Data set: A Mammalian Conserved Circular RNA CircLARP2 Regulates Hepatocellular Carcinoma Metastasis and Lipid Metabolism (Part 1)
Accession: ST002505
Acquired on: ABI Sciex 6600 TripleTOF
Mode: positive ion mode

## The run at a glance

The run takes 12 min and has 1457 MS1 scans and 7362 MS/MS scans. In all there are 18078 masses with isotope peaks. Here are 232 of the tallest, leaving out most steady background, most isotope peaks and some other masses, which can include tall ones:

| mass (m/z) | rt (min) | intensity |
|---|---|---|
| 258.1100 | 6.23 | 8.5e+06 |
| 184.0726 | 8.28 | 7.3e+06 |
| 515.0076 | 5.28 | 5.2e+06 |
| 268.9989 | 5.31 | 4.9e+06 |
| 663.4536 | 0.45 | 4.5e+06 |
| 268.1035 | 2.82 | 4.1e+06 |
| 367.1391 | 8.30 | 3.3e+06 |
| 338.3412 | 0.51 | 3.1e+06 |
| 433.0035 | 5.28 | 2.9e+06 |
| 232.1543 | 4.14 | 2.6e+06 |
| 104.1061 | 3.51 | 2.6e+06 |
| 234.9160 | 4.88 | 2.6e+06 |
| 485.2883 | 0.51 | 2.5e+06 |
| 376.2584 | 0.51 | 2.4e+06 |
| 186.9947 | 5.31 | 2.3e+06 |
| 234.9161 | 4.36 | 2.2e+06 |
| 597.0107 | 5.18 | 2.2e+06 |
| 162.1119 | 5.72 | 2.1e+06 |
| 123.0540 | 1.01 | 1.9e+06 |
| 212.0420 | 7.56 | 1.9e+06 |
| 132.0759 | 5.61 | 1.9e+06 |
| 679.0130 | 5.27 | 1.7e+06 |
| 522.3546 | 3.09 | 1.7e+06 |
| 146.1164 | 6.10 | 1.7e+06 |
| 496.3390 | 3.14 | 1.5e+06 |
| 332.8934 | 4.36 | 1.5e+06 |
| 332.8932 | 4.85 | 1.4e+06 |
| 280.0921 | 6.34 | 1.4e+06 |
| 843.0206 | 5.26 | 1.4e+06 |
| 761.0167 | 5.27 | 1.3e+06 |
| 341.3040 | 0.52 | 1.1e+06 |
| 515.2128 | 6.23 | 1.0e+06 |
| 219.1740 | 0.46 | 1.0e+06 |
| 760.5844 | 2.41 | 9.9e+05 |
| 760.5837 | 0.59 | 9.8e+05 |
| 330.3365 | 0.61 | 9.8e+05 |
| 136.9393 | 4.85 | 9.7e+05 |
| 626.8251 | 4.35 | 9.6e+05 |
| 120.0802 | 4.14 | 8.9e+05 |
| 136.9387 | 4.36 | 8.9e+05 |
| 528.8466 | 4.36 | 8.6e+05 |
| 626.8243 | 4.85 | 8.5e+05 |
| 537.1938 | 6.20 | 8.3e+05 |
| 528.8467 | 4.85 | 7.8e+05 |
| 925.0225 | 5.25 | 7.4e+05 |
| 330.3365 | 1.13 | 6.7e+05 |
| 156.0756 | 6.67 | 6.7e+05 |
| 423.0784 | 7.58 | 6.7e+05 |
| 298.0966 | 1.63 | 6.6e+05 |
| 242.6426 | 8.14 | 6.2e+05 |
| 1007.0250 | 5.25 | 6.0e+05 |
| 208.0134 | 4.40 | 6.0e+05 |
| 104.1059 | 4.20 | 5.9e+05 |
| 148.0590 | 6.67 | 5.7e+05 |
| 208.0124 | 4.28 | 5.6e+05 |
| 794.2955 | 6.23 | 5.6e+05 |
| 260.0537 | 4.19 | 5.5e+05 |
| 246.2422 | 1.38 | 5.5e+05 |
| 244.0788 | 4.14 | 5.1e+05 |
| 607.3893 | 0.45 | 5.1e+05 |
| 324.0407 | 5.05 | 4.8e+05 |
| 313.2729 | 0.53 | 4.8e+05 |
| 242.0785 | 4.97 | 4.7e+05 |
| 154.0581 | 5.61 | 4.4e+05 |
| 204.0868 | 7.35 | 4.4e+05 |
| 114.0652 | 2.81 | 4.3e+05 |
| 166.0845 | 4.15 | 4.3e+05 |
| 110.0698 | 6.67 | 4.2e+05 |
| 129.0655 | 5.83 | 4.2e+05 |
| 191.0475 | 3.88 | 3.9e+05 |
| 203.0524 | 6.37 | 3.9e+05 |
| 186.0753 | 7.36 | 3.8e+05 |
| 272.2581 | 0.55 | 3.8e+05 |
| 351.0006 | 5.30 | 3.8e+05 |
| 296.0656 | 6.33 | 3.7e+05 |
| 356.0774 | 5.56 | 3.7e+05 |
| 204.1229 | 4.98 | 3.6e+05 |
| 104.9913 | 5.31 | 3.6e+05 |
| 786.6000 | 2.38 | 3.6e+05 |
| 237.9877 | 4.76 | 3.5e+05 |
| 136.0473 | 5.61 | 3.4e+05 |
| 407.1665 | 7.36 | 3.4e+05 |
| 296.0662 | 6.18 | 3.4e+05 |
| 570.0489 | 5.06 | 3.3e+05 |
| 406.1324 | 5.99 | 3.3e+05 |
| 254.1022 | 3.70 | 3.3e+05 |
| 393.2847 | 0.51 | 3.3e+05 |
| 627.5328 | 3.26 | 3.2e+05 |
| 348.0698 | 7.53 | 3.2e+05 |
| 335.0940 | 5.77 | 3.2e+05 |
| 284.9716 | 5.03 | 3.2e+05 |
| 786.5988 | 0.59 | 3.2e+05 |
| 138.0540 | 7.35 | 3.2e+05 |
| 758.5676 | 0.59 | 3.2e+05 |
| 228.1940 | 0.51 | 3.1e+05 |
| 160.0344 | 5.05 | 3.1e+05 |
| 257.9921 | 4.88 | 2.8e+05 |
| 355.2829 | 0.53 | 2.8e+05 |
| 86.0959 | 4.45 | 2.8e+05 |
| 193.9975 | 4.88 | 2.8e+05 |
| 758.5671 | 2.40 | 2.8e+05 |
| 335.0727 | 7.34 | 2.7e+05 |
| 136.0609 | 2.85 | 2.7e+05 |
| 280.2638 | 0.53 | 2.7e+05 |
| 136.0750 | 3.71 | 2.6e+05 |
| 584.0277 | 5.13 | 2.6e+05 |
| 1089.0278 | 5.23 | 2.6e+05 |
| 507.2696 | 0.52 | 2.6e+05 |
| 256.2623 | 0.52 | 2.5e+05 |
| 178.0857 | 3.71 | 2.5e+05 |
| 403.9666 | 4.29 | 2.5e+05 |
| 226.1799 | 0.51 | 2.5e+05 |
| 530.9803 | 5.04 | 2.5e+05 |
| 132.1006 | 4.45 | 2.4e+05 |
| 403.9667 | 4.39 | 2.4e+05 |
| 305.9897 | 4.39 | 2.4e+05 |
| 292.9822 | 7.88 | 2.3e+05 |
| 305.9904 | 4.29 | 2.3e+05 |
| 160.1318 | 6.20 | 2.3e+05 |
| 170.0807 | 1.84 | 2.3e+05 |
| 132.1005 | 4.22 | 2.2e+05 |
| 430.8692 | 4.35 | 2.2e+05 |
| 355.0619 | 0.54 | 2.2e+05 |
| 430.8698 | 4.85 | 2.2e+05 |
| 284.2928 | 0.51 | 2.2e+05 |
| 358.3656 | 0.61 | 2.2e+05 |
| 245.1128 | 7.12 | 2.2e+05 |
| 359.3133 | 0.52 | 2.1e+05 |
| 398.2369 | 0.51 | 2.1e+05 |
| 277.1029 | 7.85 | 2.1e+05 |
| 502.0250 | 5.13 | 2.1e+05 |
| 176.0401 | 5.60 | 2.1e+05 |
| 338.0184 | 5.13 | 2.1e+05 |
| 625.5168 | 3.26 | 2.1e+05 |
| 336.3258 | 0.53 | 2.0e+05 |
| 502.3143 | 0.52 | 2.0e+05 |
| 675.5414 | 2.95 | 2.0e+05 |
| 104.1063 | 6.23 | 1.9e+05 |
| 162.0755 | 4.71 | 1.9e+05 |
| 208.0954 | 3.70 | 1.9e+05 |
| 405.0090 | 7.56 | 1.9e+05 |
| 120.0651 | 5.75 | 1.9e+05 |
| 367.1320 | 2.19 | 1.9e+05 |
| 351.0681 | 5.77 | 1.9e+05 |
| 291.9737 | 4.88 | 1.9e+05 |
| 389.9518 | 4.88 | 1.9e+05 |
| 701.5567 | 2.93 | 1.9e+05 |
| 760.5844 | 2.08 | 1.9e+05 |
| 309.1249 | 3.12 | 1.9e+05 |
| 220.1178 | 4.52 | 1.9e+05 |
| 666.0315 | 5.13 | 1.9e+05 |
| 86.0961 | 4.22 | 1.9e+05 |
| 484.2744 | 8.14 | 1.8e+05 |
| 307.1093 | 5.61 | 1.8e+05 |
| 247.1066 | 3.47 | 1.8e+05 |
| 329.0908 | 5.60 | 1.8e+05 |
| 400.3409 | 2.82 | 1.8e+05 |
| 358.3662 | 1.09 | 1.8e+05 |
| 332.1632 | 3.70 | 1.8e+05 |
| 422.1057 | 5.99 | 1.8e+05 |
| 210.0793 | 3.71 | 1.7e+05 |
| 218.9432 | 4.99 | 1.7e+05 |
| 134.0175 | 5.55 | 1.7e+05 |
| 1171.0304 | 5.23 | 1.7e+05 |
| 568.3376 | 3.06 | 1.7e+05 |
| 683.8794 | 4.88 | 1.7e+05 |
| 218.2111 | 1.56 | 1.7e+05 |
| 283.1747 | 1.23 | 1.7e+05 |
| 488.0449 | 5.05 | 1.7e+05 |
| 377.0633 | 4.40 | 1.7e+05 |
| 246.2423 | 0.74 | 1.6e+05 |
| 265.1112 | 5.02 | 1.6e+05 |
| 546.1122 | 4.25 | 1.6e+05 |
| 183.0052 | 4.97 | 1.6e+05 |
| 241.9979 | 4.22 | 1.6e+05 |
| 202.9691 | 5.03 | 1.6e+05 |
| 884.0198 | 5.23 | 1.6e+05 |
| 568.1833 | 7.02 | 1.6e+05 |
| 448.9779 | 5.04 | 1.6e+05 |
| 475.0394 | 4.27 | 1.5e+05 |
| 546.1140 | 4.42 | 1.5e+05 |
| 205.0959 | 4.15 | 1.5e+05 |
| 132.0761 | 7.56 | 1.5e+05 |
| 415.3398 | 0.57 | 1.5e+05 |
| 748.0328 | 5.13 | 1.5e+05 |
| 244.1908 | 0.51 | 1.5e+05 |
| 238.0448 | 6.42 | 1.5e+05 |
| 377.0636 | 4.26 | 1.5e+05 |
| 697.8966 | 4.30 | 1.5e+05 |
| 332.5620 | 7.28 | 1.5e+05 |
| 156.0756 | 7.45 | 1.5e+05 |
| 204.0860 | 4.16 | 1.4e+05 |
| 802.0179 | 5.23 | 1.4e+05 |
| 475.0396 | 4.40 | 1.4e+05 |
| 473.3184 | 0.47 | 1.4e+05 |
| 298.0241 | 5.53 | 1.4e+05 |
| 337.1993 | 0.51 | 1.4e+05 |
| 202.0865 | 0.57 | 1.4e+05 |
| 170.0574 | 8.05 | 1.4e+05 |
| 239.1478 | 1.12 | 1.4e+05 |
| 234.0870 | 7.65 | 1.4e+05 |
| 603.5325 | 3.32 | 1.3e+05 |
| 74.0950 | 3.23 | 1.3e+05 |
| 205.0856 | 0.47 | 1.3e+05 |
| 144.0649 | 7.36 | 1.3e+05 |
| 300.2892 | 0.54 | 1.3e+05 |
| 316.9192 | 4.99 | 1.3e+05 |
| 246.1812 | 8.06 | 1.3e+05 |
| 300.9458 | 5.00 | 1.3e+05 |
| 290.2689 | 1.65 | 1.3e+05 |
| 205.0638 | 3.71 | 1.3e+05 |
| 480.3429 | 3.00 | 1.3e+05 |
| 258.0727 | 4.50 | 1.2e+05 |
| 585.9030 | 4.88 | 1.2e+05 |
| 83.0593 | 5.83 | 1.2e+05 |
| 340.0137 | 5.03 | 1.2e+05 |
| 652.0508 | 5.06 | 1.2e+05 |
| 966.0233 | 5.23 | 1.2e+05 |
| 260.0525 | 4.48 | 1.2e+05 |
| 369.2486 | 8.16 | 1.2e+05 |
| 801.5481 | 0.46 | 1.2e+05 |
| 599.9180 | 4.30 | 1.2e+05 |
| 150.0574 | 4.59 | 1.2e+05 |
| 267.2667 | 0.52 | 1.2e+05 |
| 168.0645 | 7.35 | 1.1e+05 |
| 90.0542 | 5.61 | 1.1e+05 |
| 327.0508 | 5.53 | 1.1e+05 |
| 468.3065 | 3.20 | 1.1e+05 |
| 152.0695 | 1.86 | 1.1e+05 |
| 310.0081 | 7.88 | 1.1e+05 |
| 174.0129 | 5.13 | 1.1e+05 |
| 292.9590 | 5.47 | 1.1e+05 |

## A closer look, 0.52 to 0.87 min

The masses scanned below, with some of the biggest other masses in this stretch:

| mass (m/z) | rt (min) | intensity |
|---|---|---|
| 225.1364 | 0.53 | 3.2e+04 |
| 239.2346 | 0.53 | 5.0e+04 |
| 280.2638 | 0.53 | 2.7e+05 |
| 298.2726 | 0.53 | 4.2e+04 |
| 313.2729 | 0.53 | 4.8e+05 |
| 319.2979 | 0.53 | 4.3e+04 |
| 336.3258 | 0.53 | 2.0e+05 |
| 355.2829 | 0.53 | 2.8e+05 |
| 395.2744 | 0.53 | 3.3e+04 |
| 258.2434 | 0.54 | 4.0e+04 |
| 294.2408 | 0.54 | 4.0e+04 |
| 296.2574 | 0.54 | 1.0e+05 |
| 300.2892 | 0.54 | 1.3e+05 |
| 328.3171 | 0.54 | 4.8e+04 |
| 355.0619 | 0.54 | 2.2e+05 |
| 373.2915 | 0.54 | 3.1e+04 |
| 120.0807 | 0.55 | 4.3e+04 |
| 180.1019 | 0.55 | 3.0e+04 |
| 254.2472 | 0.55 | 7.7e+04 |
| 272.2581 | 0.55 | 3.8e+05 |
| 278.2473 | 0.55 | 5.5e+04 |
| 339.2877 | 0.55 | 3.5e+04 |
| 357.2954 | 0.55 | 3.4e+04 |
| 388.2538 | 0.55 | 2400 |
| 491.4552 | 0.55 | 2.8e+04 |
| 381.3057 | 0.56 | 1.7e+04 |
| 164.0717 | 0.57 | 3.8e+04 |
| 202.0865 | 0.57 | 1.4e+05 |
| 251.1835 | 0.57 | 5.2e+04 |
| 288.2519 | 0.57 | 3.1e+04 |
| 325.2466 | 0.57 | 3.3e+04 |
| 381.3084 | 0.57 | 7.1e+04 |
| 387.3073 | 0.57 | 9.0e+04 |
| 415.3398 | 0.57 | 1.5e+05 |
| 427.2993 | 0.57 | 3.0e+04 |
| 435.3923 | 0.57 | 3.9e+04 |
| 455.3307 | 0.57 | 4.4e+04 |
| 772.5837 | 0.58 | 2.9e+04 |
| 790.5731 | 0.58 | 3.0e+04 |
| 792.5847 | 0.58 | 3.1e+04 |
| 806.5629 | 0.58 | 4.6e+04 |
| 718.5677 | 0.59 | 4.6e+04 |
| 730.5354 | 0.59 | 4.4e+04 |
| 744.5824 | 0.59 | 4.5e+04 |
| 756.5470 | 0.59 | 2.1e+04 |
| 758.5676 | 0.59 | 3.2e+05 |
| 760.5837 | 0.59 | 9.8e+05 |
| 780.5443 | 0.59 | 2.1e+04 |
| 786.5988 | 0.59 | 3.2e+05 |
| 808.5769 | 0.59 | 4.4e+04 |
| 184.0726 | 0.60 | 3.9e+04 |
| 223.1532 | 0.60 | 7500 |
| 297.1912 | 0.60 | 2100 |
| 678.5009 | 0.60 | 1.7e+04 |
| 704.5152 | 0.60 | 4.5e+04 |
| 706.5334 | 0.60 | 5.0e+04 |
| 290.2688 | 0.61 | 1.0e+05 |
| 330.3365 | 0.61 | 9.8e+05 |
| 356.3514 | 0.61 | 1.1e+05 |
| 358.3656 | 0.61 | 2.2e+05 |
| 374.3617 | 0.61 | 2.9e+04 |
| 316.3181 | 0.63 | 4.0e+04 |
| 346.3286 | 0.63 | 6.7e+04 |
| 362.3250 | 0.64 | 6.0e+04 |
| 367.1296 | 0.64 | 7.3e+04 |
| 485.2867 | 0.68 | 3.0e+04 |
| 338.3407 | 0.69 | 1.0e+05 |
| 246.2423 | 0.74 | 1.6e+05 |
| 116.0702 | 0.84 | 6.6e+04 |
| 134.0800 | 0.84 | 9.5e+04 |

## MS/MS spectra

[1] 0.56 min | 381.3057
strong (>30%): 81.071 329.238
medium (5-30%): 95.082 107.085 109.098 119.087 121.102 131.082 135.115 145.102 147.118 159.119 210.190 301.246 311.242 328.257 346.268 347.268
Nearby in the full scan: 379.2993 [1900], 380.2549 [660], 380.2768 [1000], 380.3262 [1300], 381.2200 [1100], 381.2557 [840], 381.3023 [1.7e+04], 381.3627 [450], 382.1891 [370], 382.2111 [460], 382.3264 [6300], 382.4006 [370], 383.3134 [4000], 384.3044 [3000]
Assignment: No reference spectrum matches. No confident formula. Precursor loses H2O + NH3 to 346.268. By mass alone: 145.102 C11H13+, 121.102 C9H13+, 81.071 C6H9+.

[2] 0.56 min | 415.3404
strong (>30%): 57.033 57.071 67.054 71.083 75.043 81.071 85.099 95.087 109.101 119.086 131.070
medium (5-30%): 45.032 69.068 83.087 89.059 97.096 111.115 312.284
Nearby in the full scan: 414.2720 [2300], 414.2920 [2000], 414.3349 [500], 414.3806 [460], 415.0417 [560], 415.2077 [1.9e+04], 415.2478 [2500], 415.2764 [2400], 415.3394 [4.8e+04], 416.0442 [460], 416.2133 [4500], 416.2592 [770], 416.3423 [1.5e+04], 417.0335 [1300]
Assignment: Ion C24H47O5+, likely [M+H]+ of C24H46O5; structure open. Class: Glycerolipids.
Chance of each structure for C24H48O6 [M+H-H2O]+: 3-(2,3-Dihydroxypropoxy)-2-hydroxypropyl stearate, CCCCCCCCCCCCCCCCCC(=O)OCC(O)COCC(O)CO (0.11); [2-(2,3-dihydroxypropoxy)-3-hydroxypropyl] octadecanoate, CCCCCCCCCCCCCCCCCC(=O)OCC(CO)OCC(O)CO (0.03); none of these (0.86)
Assigned peaks: 45.032: C2H5O+; 57.033: C3H5O+; 57.071: C4H9+; 67.054: C5H7+; 69.068: C5H9+; 75.043: C3H7O2+; 81.071: C6H9+; 95.087: C7H11+; 109.101: C8H13+; 119.086: C9H11+; 131.070: C6H11O3+

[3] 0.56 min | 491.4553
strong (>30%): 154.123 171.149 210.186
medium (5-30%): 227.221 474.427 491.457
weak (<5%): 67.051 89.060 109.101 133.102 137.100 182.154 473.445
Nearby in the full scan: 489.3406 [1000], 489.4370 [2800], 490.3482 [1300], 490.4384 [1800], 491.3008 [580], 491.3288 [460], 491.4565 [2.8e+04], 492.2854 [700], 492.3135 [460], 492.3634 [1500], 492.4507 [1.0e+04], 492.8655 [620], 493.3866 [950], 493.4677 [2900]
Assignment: Ion formula C31H59N2O2+; adduct and structure open.
Assigned peaks: 133.102: C10H13+; 154.123: C9H16NO+; 171.149: C9H19N2O+; 210.186: C13H24NO+; 474.427: C31H56NO2+ (NH3 lost); 491.457: precursor

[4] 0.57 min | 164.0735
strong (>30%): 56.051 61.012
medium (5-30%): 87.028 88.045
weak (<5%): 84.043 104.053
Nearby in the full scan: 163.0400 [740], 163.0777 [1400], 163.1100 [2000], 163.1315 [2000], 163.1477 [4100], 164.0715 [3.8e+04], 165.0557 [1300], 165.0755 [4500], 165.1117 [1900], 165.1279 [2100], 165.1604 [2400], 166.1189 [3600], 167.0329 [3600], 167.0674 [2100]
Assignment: Ion formula C6H14NO2S+; adduct and structure open. Some main peaks are unassigned, so the spectrum may be mixed.

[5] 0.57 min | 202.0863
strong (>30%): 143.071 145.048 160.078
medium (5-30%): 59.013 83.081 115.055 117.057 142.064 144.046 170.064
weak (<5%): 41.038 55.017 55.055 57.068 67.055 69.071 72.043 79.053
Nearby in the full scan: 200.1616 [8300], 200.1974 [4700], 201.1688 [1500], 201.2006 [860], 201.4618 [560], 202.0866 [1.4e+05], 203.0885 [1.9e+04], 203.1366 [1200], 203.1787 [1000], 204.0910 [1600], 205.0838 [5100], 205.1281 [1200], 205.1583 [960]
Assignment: Best ion formula, uncertain: C12H12NO2+. A better scan would help confirm this. Some main peaks are unassigned, so the spectrum may be mixed.

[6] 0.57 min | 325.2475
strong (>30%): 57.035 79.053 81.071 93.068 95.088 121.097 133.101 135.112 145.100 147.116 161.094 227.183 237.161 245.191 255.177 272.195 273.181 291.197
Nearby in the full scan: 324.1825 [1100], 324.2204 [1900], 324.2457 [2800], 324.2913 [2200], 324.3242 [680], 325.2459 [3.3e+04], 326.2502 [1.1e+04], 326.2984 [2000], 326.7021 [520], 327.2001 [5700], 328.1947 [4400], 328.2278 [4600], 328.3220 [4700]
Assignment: Best ion formula, uncertain: C18H33N2O3+. The call may need more than this one scan.
Assigned peaks: 57.035: C3H5O+; 79.053: C6H7+; 81.071: C6H9+; 121.097: C4H13N2O2+; 133.101: C10H13+ (C8H20N2O3 lost); 135.112: C5H15N2O2+ (C13H18O lost); 145.100: C11H13+; 147.116: C11H15+ (C7H18N2O3 lost); 161.094: C11H13O+; 237.161: C13H21N2O2+ (C5H12O lost); 245.191: C17H25O+

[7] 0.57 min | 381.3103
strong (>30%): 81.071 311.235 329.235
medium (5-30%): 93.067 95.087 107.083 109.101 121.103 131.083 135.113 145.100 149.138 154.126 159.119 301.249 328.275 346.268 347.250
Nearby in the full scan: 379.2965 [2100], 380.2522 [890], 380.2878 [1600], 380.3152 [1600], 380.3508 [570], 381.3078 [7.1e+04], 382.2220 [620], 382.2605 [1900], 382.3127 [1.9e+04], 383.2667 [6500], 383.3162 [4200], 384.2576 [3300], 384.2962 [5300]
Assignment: Best ion formula, uncertain: C22H41N2O3+. The call may need more than this one scan. Some main peaks are unassigned, so the spectrum may be mixed.

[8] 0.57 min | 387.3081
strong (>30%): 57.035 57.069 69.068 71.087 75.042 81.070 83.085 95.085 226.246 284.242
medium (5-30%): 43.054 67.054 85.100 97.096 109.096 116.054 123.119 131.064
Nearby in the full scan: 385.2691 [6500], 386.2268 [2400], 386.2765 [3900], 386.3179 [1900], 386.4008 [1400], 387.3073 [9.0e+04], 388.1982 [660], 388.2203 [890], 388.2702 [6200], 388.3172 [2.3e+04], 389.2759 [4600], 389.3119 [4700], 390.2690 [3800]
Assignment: Ion formula C22H43O5+; adduct and structure open.
Assigned peaks: 43.054: C3H7+; 57.035: C3H5O+; 57.069: C4H9+; 67.054: C5H7+; 69.068: C5H9+; 71.087: C5H11+; 81.070: C6H9+; 83.085: C6H11+; 85.100: C6H13+; 95.085: C7H11+

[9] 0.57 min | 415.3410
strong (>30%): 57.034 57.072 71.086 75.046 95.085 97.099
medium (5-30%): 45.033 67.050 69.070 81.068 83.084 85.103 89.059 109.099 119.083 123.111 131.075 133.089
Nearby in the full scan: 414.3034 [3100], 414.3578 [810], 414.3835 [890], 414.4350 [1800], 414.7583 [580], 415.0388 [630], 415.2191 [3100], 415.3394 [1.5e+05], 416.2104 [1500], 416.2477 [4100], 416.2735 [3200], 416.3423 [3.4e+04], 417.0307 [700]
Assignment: Best ion formula, uncertain: C24H47O5+. The call may need more than this one scan.
Assigned peaks: 45.033: C2H5O+; 57.034: C3H5O+; 69.070: C5H9+; 71.086: C5H11+; 75.046: C3H7O2+; 81.068: C6H9+; 95.085: C7H11+

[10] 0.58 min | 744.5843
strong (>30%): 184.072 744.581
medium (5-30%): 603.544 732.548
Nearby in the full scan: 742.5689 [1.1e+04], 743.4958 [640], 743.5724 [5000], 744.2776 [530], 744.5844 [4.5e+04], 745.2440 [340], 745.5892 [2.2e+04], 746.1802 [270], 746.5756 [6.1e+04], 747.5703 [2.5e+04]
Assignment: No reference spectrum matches. Ranked ion formulas (unconfirmed): C42H83NO7P+, score 0.18.

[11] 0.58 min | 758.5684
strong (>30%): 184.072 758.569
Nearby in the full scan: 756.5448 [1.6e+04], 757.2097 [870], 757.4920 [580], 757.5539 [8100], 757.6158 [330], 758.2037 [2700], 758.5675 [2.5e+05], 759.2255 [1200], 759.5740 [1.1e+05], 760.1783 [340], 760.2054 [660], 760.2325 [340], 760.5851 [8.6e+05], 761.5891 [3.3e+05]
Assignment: Ion C42H81NO8P+, likely [M+H]+ of C42H80NO8P; structure open. Class: Glycerophospholipids. A better scan would help confirm this.
Assigned peaks: 184.072: C5H15NO4P+; 758.569: precursor

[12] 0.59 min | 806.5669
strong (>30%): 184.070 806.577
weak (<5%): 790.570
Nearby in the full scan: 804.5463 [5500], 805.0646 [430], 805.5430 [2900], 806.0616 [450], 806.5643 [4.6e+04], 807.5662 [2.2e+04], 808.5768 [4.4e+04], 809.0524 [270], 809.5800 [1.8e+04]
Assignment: Ion formula C46H81NO8P+; adduct and structure open. A better scan would help confirm this.

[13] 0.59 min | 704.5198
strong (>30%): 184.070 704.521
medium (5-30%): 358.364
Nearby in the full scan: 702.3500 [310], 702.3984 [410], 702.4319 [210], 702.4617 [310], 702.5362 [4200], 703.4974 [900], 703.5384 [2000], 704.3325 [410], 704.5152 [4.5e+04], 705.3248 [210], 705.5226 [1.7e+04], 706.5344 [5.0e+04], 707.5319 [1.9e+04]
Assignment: Best ion formula, uncertain: C38H75NO8P+. A better scan would help confirm this.

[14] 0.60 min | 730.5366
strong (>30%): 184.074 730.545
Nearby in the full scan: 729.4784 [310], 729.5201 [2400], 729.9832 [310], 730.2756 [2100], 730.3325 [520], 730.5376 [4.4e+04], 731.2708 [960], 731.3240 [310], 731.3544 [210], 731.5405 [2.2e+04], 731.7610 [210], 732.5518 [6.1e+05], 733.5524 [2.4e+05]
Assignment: Ion C40H77NO8P+, likely [M+H]+ of C40H76NO8P; structure open. Class: Glycerophospholipids.

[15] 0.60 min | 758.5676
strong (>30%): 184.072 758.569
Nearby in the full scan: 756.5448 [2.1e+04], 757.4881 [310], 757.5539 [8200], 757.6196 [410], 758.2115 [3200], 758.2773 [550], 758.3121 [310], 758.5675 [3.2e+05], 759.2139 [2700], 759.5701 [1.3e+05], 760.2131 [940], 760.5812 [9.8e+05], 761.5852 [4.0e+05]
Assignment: Ion C42H81NO8P+, likely [M+H]+ of C42H80NO8P; structure open. Class: Glycerophospholipids. A better scan would help confirm this.
Assigned peaks: 184.072: C5H15NO4P+; 758.569: precursor

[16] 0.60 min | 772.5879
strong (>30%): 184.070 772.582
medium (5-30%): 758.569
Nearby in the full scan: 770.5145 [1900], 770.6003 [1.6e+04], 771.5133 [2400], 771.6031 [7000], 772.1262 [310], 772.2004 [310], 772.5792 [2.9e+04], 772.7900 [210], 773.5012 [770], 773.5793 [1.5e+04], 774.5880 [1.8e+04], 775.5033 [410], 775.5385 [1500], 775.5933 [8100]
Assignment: Ion formula C43H83NO8P+; adduct and structure open. A better scan would help confirm this.

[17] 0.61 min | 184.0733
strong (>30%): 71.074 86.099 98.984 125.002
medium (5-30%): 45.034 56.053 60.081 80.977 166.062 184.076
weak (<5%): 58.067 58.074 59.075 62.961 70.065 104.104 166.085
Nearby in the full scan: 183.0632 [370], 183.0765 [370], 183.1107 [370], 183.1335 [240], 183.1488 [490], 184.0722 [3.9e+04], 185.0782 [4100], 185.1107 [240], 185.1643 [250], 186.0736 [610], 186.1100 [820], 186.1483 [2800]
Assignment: Ion formula C5H15NO4P+; adduct and structure open. Possibly formed in the source. Some main peaks are unassigned, so the spectrum may be mixed.

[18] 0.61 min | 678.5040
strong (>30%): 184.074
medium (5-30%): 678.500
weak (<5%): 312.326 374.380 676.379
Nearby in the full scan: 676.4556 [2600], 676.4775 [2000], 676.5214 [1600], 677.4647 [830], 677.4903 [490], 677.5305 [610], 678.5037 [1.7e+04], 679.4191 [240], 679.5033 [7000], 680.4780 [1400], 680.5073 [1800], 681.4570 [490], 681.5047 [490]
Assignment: phosphatidylcholine; PC 28:0; C36H72NO8P; [M+H]+.

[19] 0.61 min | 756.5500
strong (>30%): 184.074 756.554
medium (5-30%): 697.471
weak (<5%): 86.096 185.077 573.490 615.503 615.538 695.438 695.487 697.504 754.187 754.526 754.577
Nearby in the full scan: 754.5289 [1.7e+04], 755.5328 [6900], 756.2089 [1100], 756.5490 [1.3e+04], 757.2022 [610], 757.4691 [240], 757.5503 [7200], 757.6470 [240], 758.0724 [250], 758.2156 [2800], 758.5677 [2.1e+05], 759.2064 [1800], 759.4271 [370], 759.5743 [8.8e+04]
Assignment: Ion C42H79NO8P+, likely [M+H]+ of C42H78NO8P; structure open. Class: Glycerophospholipids.

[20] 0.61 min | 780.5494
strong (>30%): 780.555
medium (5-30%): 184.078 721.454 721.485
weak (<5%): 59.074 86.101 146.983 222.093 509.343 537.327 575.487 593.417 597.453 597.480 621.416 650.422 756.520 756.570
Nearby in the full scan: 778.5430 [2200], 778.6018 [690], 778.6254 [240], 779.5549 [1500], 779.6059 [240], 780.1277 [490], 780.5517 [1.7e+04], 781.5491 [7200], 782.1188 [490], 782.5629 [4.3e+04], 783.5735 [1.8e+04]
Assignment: Appears at about the same time as scan 11, and together they fit one molecule, C42H80NO8P, as [M+H]+ there and [M+Na]+ here. From this scan alone: Best ion formula, uncertain: C44H79NO8P+.

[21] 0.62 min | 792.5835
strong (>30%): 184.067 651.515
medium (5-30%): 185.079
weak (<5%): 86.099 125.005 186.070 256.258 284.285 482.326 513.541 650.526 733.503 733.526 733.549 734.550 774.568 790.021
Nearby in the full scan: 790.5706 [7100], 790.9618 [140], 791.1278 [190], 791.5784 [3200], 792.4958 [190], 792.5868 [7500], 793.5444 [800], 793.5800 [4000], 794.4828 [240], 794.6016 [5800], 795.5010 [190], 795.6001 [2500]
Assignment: Best ion formula, uncertain: C46H83NO7P+. A better scan would help confirm this.

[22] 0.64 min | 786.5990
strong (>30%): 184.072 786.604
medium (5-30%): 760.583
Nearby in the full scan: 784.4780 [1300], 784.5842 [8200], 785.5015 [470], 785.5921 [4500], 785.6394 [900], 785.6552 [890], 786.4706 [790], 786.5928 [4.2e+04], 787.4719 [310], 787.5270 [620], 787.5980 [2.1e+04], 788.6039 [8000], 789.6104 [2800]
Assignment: Fragments are those of a phosphatidylcholine. Mass fits PC 36:2, C44H84NO8P, as [M+H]+.
Assigned peaks: 184.072: C5H15NO4P+; 760.583: C42H83NO8P+ (C2H2 lost); 786.604: precursor

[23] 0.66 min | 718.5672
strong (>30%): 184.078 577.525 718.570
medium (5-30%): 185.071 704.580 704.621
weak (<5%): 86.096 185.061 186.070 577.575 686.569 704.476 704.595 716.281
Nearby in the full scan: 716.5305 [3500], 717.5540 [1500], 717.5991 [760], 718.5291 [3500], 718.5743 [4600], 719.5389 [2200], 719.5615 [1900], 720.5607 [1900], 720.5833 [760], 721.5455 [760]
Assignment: Best ion formula, uncertain: C40H79NO7P+. What was isolated is the M+2 isotope of that ion.

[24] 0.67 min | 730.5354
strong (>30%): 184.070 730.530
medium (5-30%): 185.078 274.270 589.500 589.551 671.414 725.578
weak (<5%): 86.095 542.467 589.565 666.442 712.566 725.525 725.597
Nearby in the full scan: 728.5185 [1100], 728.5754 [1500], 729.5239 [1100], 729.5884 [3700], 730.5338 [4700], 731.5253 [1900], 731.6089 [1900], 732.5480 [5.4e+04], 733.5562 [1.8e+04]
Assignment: Ion formula C40H77NO8P+; adduct and structure open. A better scan would help confirm this.

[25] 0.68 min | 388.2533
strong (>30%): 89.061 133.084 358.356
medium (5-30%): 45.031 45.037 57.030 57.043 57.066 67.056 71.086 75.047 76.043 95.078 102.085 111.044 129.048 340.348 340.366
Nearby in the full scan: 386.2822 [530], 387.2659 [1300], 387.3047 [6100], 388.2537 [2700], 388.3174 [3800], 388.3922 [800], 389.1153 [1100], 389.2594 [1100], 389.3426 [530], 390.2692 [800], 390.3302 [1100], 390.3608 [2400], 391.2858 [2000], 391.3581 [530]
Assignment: Best ion formula, uncertain: C16H38NO9+. Some main peaks are unassigned, so the spectrum may be mixed. The spectrum may be mixed.

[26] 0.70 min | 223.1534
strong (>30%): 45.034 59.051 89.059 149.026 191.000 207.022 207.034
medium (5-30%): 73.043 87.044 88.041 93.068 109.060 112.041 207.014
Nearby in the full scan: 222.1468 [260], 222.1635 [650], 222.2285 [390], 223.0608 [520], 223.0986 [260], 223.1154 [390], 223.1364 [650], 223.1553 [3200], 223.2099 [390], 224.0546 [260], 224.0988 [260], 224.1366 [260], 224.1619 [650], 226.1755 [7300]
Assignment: Best ion formula, uncertain: C10H23O5+. A better scan would help confirm this. Some main peaks are unassigned, so the spectrum may be mixed.

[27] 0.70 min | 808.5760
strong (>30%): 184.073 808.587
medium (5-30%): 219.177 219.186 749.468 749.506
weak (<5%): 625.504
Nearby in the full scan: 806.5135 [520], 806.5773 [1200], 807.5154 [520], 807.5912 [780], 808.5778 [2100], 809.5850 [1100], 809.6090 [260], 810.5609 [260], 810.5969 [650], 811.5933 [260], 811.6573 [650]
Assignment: Comes out with scan 22, and the two masses fit one molecule, C44H84NO8P, as [M+H]+ there and [M+Na]+ here. Going by this scan only: Probably PC 38:6, C46H80NO8P, as [M+H]+. What was isolated is the M+2 isotope of that ion.

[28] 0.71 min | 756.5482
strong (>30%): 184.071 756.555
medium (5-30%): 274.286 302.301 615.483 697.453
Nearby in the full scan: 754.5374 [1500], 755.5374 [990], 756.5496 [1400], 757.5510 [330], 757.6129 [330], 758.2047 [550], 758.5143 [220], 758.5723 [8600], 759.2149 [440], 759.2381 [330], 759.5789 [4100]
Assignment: Ion formula C42H79NO8P+; adduct and structure open. A better scan would help confirm this.

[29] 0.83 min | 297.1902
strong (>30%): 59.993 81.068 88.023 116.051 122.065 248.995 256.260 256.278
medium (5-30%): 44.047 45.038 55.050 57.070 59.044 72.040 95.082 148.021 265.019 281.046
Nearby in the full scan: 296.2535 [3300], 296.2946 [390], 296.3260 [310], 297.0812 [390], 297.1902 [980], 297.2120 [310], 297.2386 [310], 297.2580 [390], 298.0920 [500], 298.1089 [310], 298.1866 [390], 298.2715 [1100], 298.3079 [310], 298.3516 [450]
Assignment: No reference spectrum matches. No confident formula. By mass alone: 57.070 C4H9+. The spectrum may be mixed.

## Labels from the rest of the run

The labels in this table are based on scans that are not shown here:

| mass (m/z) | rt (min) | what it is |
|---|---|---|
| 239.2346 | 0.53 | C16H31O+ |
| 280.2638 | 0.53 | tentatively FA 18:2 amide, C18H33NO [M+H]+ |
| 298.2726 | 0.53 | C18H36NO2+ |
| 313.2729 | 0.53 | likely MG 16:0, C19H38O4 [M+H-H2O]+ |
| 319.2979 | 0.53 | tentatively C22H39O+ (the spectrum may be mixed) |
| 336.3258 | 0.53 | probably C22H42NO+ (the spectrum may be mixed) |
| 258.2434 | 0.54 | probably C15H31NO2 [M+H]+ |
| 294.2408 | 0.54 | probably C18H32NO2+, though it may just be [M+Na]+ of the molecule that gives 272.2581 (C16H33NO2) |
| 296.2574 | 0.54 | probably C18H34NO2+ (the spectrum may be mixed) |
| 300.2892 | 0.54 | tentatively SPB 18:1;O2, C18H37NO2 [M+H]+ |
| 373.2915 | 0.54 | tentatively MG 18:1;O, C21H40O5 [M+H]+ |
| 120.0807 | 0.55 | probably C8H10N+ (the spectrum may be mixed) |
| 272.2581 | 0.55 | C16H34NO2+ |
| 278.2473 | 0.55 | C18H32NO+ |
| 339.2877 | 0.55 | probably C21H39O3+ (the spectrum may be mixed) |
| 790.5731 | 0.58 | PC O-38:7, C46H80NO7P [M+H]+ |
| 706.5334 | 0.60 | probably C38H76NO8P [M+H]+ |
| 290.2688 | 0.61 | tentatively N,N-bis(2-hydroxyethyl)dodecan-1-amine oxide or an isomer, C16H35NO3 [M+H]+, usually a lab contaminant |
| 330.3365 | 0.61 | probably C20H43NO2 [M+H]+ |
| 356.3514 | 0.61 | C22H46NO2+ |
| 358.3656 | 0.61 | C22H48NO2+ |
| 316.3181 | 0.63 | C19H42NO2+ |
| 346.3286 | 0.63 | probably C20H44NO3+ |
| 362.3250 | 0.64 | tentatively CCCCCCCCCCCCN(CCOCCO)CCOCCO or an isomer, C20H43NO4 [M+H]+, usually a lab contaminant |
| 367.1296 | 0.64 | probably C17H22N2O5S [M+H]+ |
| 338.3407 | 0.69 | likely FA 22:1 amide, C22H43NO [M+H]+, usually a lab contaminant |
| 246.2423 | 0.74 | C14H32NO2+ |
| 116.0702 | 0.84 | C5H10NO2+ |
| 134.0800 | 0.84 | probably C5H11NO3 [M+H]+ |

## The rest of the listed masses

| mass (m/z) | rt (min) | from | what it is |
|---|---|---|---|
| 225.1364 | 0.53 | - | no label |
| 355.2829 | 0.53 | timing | probably [M+H-H2O]+ of the molecule that gives 373.2915 (tentatively MG 18:1;O) |
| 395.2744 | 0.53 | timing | probably [M+Na]+ of the molecule that gives 373.2915 (tentatively MG 18:1;O) |
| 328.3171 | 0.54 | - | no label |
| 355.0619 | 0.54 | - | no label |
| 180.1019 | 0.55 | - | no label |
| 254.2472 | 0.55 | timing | probably [M+H-H2O]+ of the molecule that gives 272.2581 (C16H33NO2) |
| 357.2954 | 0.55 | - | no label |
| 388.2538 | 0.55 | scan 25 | tentatively C16H38NO9+ (the spectrum may be mixed) |
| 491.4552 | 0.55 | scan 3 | C31H59N2O2+ |
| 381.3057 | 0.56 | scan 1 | no label |
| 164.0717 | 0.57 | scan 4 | probably C6H14NO2S+ (the spectrum may be mixed) |
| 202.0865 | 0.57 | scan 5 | tentatively C12H12NO2+ (the spectrum may be mixed) |
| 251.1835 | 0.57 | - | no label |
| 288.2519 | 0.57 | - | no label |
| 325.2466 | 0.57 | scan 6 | tentatively C18H33N2O3+ |
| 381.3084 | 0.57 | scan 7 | tentatively C22H41N2O3+ (the spectrum may be mixed) |
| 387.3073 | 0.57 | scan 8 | C22H43O5+ |
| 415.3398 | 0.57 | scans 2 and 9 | probably C24H46O5 [M+H]+ |
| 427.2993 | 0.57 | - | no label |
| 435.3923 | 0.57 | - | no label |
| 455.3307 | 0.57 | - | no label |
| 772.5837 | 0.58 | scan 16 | probably C43H83NO8P+ |
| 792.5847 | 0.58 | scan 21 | tentatively C46H83NO7P+ |
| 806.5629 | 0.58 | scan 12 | probably C46H81NO8P+ |
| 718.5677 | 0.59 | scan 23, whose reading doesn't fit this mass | no label |
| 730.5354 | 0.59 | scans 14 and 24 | probably C40H76NO8P [M+H]+ |
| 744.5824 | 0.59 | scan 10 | no label |
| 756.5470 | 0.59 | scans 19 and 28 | probably C42H78NO8P [M+H]+ |
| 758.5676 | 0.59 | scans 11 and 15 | probably C42H80NO8P [M+H]+ |
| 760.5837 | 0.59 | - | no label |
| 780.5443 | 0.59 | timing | probably [M+Na]+ of the molecule that gives 758.5676 (C42H80NO8P) |
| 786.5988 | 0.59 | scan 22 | PC 36:2, C44H84NO8P [M+H]+ |
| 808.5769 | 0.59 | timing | probably [M+Na]+ of the molecule that gives 786.5988 (PC 36:2) |
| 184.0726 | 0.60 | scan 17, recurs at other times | probably C5H15NO4P+ (the spectrum may be mixed) (perhaps background, or a peak's tail) |
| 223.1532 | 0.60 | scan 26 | tentatively C10H23O5+ (the spectrum may be mixed) |
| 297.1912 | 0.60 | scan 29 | no label |
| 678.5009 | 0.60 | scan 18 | PC 28:0, C36H72NO8P [M+H]+ |
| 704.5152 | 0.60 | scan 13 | tentatively C38H75NO8P+ |
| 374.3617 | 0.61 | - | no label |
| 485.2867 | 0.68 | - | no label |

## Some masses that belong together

- At 0.54 min, 3 masses probably come from one molecule, tentatively MG 18:1;O (C21H40O5): 373.2915 [M+H]+, 395.2744 [M+Na]+ and 355.2829 [M+H-H2O]+.
- At 0.55 min, 2 masses probably come from one molecule, C16H33NO2: 272.2581 [M+H]+ and 254.2472 [M+H-H2O]+.
- At 0.59 min, 2 masses probably come from one molecule, PC 36:2 (C44H84NO8P): 786.5988 [M+H]+ and 808.5769 [M+Na]+.
- At 0.59 min, 2 masses probably come from one molecule, C42H80NO8P: 758.5676 [M+H]+ and 780.5443 [M+Na]+.